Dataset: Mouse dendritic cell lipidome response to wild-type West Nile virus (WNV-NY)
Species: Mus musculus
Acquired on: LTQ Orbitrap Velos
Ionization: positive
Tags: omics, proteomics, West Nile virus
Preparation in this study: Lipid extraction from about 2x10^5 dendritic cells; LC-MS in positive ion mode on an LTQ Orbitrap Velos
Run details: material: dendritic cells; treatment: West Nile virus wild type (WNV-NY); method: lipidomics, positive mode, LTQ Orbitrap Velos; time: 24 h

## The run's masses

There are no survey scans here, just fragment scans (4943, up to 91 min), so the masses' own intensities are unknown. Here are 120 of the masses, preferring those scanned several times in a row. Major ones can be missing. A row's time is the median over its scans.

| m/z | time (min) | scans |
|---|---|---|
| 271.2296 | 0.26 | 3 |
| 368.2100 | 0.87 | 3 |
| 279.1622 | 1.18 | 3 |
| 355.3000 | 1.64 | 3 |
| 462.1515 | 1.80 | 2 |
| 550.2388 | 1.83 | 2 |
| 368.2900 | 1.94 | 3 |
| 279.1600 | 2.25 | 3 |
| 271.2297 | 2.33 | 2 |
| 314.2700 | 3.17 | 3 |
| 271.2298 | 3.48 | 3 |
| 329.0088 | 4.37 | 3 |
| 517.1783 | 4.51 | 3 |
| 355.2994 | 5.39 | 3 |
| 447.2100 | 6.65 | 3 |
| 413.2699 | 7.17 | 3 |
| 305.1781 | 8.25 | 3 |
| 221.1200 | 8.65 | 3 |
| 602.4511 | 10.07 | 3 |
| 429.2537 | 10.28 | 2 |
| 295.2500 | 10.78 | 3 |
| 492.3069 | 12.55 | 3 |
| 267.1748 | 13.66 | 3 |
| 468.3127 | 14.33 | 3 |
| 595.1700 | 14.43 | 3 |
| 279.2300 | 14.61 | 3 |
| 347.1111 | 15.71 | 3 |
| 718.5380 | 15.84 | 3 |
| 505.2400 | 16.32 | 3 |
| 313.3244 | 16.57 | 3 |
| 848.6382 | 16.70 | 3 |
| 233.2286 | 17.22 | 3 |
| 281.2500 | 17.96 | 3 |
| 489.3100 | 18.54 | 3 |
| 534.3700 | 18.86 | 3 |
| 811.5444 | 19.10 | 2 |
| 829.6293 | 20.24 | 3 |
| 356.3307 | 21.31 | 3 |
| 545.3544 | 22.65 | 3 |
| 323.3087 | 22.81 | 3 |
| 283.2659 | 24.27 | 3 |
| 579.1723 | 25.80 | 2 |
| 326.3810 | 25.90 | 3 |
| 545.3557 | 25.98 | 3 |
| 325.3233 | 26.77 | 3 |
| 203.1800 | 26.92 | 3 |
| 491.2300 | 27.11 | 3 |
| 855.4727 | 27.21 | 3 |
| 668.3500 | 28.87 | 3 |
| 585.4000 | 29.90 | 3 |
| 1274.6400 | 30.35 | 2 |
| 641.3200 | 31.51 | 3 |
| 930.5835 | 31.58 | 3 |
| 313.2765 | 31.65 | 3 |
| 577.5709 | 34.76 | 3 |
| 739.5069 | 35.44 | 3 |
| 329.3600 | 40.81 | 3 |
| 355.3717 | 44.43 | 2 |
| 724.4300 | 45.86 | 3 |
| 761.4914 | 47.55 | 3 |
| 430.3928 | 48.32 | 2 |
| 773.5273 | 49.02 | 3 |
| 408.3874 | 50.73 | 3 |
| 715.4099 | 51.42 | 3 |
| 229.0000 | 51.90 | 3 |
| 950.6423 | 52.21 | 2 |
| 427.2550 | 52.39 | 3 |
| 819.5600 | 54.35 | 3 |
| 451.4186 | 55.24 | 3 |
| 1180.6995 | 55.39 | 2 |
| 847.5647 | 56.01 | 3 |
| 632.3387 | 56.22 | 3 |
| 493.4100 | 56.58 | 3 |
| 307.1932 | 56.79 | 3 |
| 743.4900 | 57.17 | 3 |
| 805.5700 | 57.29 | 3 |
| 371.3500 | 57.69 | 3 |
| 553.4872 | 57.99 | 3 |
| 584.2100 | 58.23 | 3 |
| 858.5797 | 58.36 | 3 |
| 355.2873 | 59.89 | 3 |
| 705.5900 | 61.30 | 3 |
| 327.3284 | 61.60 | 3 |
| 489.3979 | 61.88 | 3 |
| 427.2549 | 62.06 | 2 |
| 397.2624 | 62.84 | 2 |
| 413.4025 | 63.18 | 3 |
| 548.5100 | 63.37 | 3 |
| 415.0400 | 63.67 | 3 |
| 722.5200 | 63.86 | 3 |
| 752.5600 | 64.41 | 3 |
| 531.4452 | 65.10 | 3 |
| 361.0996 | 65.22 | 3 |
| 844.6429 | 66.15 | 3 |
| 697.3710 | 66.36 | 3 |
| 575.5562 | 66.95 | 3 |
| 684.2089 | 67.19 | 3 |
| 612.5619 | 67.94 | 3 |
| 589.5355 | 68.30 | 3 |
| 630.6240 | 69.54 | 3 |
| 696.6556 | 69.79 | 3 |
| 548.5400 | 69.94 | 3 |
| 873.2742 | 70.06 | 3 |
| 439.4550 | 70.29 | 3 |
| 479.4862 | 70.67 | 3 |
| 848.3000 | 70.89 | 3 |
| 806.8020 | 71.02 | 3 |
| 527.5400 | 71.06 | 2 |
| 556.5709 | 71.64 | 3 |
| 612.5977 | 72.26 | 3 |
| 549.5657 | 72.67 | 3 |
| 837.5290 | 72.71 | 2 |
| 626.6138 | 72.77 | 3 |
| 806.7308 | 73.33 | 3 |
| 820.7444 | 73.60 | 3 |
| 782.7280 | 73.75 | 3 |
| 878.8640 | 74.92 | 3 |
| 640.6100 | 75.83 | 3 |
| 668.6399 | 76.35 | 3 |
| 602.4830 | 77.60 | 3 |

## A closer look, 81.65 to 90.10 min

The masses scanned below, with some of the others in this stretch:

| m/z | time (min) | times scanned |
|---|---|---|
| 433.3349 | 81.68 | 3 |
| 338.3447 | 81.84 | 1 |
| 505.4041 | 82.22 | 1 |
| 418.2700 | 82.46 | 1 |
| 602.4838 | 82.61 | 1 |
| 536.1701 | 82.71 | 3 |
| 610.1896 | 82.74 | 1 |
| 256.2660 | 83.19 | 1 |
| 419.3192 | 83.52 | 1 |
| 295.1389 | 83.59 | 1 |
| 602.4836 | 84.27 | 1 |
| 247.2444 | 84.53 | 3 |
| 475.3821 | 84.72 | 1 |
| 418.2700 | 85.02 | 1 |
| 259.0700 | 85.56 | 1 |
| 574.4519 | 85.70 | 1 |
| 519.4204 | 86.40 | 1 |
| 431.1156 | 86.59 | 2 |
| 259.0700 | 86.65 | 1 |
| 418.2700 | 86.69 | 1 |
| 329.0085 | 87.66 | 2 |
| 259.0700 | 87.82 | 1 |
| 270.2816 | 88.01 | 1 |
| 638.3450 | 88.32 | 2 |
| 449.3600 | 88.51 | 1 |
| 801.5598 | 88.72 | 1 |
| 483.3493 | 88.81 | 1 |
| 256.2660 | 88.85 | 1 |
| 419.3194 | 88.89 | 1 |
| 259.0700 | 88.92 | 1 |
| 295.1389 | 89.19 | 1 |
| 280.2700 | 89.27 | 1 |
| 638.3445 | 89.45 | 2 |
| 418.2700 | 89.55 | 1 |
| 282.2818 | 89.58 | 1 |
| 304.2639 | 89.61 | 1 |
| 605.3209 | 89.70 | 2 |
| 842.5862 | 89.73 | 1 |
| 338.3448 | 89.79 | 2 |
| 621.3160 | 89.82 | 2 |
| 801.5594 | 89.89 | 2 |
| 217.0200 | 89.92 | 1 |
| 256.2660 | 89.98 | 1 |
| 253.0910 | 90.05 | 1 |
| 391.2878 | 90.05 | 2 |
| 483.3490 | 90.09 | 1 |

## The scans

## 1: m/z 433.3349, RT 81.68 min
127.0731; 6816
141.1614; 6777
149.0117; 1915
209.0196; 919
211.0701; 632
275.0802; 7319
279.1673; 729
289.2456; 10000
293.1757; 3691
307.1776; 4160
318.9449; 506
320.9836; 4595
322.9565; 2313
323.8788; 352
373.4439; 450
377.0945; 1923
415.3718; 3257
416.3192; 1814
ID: Ion formula probably C27H45O4+. Much of the strong signal is not assigned to this ion.

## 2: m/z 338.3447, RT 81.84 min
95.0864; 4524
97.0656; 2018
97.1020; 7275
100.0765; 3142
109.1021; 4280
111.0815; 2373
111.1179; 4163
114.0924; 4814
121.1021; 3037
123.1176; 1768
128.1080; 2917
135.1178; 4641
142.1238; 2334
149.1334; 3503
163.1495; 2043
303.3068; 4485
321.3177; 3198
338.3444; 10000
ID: C22H44NO+; most likely C22H43NO as [M+H]+. No structure assigned. Class: Fatty Acyls.
Peak formulas, by exact mass: 338.3444 C22H44NO+ (precursor); 321.3177 C22H41O+; 303.3068 C22H39+; 163.1495 C12H19+; 149.1334 C11H17+; 142.1238 C8H16NO+; 135.1178 C10H15+; 128.1080 C7H14NO+; 123.1176 C9H15+; 121.1021 C9H13+; 114.0924 C6H12NO+; 111.1179 C8H15+; 111.0815 C7H11O+; 109.1021 C8H13+; 100.0765 C5H10NO+; 97.1020 C7H13+; 97.0656 C6H9O+; 95.0864 C7H11+

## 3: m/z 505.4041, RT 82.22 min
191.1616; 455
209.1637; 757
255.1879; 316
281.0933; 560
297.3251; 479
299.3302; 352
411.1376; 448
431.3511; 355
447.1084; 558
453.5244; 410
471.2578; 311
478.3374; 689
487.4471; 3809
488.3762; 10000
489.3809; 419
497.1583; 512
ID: Ion formula probably C30H53N2O4+.
Peak formulas, by exact mass: 488.3762 C30H50NO4+

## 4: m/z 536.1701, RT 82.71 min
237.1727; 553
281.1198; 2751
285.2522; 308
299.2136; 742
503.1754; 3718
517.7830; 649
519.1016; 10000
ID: Reads as siloxane background ion. This scan alone may not settle the call.

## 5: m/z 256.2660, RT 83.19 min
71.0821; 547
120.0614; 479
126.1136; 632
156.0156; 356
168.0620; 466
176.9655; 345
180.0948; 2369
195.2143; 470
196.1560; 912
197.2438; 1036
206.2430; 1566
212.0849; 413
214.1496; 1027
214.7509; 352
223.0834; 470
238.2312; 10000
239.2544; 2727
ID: The ion is C16H34NO+.

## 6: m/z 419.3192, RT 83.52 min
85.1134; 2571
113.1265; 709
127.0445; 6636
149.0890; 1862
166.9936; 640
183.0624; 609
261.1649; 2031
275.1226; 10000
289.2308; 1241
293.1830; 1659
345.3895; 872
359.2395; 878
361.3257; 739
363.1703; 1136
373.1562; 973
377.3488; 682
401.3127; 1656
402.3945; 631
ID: Ion formula probably C26H43O4+. Much of the strong signal is not assigned to this ion.

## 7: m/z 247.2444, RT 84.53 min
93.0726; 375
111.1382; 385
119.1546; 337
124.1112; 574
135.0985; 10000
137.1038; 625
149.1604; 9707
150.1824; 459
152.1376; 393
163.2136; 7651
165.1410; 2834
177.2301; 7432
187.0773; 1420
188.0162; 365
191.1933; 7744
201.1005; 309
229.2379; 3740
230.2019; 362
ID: The ion is C18H31+. This scan alone may not settle the call. Much of the strong signal is not assigned to this ion.

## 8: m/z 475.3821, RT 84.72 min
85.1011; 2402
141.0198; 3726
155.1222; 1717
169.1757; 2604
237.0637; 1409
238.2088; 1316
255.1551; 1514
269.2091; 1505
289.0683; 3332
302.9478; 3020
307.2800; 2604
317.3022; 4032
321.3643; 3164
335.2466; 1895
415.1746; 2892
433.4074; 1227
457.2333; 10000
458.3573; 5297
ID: Ion formula probably C30H51O4+. This scan alone may not settle the call. Much of the strong signal is not assigned to this ion.

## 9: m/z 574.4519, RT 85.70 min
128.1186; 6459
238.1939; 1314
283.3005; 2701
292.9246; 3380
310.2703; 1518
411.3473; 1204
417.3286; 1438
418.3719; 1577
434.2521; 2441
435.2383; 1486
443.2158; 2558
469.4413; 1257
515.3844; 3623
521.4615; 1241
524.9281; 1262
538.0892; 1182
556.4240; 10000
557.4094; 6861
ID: Ion formula probably C35H60NO5+.

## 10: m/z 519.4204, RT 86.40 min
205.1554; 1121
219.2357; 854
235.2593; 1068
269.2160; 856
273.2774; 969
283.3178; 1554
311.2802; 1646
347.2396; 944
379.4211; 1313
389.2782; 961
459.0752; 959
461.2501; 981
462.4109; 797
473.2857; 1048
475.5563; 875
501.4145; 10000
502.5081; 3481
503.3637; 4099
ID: Ion formula probably C31H55N2O4+.

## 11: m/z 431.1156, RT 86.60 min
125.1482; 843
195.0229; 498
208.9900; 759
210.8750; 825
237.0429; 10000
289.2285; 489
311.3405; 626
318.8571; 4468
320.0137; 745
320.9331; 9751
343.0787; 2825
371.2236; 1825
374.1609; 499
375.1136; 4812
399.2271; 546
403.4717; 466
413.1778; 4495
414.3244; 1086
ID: Ion formula probably C20H20ClN4O5+.

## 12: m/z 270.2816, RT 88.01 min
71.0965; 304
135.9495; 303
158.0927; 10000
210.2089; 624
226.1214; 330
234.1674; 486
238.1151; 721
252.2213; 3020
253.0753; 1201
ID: Ion formula probably C17H36NO+. Much of the strong signal is not assigned to this ion.

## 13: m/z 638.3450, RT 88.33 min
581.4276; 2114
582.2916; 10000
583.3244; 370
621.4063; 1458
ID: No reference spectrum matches. Formula candidates: C29H52NO14+, score 0.12.

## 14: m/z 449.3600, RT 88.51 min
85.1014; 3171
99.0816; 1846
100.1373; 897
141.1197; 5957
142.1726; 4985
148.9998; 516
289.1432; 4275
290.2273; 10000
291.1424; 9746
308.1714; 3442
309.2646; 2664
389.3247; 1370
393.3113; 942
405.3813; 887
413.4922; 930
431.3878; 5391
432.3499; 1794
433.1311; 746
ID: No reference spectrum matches. Formula: undetermined. Low-mass fragments fit 99.0816 C6H11O+, 85.1014 C6H13+.

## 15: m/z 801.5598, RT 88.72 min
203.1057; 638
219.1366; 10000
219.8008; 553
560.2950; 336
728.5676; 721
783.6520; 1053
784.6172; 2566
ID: Ion formula probably C48H73N4O6+. Another ion of the same compound would help confirm this.
Peak formulas, by exact mass: 219.1366 C9H19N2O4+

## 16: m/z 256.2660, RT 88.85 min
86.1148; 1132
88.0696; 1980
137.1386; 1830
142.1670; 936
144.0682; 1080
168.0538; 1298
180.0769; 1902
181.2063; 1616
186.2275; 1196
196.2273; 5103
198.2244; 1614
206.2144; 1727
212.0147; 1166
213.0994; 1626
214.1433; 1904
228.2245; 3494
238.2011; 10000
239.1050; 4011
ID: Ion formula probably C16H34NO+. This scan alone may not settle the call. Much of the strong signal is not assigned to this ion.

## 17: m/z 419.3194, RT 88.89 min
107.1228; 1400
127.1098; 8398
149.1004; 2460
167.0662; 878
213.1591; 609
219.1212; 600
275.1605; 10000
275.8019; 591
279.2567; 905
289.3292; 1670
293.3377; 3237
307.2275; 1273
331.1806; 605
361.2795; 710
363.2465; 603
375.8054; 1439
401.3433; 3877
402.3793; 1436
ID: Ion formula probably C26H43O4+. Much of the strong signal is not assigned to this ion.

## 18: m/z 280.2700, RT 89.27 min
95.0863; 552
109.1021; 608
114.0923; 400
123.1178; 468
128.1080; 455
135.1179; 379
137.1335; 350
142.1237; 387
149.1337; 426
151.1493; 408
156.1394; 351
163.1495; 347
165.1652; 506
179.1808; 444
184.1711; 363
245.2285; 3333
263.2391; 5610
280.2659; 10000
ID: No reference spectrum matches. Formula: undetermined.

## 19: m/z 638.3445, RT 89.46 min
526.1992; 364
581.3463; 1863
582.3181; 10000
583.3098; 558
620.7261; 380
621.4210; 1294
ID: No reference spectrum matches. Formula candidates: C29H52NO14+, score 0.42.

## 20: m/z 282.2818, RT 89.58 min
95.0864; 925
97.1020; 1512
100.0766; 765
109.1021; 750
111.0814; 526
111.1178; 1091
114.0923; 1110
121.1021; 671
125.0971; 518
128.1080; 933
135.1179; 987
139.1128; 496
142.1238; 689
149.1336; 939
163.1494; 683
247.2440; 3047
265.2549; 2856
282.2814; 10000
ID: Tentatively the lipid FA 18:1 amide (C18H35NO, [M+H]+).
Peak formulas, by exact mass: 282.2814 C18H36NO+ (precursor); 265.2549 C18H33O+; 247.2440 C18H31+; 149.1336 C11H17+; 142.1238 C8H16NO+; 139.1128 C9H15O+; 135.1179 C10H15+; 128.1080 C7H14NO+; 125.0971 C8H13O+; 121.1021 C9H13+; 114.0923 C6H12NO+; 111.1178 C8H15+; 111.0814 C7H11O+; 109.1021 C8H13+; 100.0766 C5H10NO+; 97.1020 C7H13+; 95.0864 C7H11+

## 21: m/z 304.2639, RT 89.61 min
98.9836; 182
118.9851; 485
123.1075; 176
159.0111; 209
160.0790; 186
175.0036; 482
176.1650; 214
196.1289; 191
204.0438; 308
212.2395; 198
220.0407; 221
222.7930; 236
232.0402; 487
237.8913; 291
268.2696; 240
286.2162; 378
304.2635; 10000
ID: The ion is C18H35NNaO+. Another ion of the same compound would help confirm this.

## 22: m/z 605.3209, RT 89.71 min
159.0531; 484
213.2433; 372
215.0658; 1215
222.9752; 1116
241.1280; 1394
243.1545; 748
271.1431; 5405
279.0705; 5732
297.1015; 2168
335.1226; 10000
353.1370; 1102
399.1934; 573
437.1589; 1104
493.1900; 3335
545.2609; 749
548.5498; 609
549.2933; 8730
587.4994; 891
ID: The ion is C33H51O6P2+. This scan alone may not settle the call.

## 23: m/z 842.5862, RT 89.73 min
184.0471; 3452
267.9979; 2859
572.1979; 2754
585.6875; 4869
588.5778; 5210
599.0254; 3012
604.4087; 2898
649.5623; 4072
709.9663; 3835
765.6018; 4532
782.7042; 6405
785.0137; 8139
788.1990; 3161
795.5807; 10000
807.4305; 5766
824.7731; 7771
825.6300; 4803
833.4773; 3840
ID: Ion formula probably C50H76N5O6+. Another ion of the same compound would help confirm this.

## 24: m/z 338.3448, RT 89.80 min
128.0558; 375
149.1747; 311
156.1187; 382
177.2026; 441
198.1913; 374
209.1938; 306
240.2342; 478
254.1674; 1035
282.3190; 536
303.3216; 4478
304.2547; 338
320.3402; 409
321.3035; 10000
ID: The ion is C22H44NO+. This scan alone may not settle the call.

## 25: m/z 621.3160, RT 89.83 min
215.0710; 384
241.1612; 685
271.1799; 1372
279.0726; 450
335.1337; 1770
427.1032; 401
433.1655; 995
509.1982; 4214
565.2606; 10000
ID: The ion is C33H51O7P2+. This scan alone may not settle the call.

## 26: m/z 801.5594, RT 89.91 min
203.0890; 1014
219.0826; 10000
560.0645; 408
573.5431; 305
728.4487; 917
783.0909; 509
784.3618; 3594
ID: Likely Irganox 3114, CC(C)(C)c1cc(Cn2c(=O)n(Cc3cc(C(C)(C)C)c(O)c(C(C)(C)C)c3)c(=O)n(Cc3cc(C(C)(C)C)c(O)c(C(C)(C)C)c3)c2=O)cc(C(C)(C)C)c1O (C48H69N3O6, [M+NH4]+). This scan alone may not settle the call.
Peak formulas, by exact mass: 219.0826 C16H11O+
Possible structures for C48H69N3O6 [M+NH4]+ (probability): Irganox 3114, CC(C)(C)c1cc(Cn2c(=O)n(Cc3cc(C(C)(C)C)c(O)c(C(C)(C)C)c3)c(=O)n(Cc3cc(C(C)(C)C)c(O)c(C(C)(C)C)c3)c2=O)cc(C(C)(C)C)c1O 0.71; not listed 0.29

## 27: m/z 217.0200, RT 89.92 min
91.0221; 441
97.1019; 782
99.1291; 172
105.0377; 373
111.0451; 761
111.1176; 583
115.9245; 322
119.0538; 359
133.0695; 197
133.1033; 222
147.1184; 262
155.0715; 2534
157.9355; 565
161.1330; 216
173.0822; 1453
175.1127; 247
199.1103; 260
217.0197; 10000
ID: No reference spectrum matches. Formula: undetermined.

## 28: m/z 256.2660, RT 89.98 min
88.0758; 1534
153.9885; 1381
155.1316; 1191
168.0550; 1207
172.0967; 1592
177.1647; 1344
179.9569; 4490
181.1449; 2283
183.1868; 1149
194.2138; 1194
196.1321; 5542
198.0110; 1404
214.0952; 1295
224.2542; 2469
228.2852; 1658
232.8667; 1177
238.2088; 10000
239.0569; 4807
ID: Ion formula probably C16H34NO+. This scan alone may not settle the call. Much of the strong signal is not assigned to this ion.

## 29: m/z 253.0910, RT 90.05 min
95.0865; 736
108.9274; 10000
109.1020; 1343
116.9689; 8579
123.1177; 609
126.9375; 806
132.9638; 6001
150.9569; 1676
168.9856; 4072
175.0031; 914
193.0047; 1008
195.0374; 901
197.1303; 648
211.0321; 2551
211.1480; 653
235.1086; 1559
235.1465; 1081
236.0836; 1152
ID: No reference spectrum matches. Formula: undetermined. Low-mass fragments fit 123.1177 C9H15+, 109.1020 C8H13+, 95.0865 C7H11+.

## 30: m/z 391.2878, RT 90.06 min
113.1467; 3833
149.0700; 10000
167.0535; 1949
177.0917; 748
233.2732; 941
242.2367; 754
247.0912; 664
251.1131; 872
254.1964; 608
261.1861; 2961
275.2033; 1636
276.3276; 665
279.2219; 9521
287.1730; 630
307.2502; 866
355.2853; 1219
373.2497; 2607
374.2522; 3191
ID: Ion formula probably C24H39O4+. Much of the strong signal is not assigned to this ion.

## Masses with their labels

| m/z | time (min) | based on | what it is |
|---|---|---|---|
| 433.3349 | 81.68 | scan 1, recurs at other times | tentatively C27H45O4+ (the spectrum may be mixed) (perhaps background, or a peak's tail) |
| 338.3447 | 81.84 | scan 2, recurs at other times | probably C22H43NO [M+H]+ (perhaps background, or a peak's tail) |
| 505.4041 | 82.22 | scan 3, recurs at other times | tentatively C30H53N2O4+ (perhaps background, or a peak's tail) |
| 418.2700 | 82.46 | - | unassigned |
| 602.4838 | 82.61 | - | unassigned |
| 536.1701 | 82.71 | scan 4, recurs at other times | probably a siloxane background ion (perhaps background, or a peak's tail) |
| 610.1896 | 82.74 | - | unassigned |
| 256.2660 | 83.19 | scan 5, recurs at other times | C16H34NO+ (perhaps background, or a peak's tail) |
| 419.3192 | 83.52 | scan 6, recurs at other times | tentatively C26H43O4+ (the spectrum may be mixed) (perhaps background, or a peak's tail) |
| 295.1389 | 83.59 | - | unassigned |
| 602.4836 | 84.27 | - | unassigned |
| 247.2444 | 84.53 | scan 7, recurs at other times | probably C18H31+ (the spectrum may be mixed) (perhaps background, or a peak's tail) |
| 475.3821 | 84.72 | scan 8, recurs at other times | tentatively C30H51O4+ (the spectrum may be mixed) (perhaps background, or a peak's tail) |
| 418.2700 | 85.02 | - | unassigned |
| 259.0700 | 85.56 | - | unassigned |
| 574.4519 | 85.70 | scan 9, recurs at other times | tentatively C35H60NO5+ (perhaps background, or a peak's tail) |
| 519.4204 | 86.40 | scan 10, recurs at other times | tentatively C31H55N2O4+ (perhaps background, or a peak's tail) |
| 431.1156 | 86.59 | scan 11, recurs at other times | tentatively C20H20ClN4O5+ (perhaps background, or a peak's tail) |
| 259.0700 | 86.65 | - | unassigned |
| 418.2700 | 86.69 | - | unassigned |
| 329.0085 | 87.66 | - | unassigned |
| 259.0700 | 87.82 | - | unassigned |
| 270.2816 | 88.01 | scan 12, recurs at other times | tentatively C17H36NO+ (the spectrum may be mixed) (perhaps background, or a peak's tail) |
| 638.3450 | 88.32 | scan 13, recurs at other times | unassigned (perhaps background, or a peak's tail) |
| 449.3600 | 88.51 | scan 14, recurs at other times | unassigned (perhaps background, or a peak's tail) |
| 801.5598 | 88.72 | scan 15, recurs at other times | tentatively C48H73N4O6+ (perhaps background, or a peak's tail) |
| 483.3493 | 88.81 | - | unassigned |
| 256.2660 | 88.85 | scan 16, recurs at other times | tentatively C16H34NO+ (the spectrum may be mixed) (perhaps background, or a peak's tail) |
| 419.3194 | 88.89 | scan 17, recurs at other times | tentatively C26H43O4+ (the spectrum may be mixed) (perhaps background, or a peak's tail) |
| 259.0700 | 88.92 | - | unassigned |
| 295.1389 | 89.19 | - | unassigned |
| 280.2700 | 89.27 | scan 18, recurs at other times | unassigned (perhaps background, or a peak's tail) |
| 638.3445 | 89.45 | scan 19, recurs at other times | unassigned (perhaps background, or a peak's tail) |
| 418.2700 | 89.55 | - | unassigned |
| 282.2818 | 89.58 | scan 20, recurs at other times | tentatively FA 18:1 amide, C18H35NO [M+H]+, usually a lab contaminant (perhaps background, or a peak's tail) |
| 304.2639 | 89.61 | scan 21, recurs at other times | probably C18H35NNaO+ (perhaps background, or a peak's tail) |
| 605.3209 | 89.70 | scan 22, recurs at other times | probably C33H51O6P2+ (perhaps background, or a peak's tail) |
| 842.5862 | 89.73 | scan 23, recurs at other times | tentatively C50H76N5O6+ (perhaps background, or a peak's tail) |
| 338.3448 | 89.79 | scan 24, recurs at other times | probably C22H44NO+ (perhaps background, or a peak's tail) |
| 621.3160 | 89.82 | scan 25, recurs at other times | probably C33H51O7P2+ (perhaps background, or a peak's tail) |
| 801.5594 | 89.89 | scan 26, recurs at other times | likely Irganox 3114, C48H69N3O6 [M+NH4]+, usually a lab contaminant (perhaps background, or a peak's tail) |
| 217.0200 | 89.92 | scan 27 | unassigned |
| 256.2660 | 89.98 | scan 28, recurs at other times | tentatively C16H34NO+ (the spectrum may be mixed) (perhaps background, or a peak's tail) |
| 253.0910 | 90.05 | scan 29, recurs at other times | unassigned (perhaps background, or a peak's tail) |
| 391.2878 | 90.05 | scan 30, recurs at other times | tentatively C24H39O4+ (the spectrum may be mixed) (perhaps background, or a peak's tail) |
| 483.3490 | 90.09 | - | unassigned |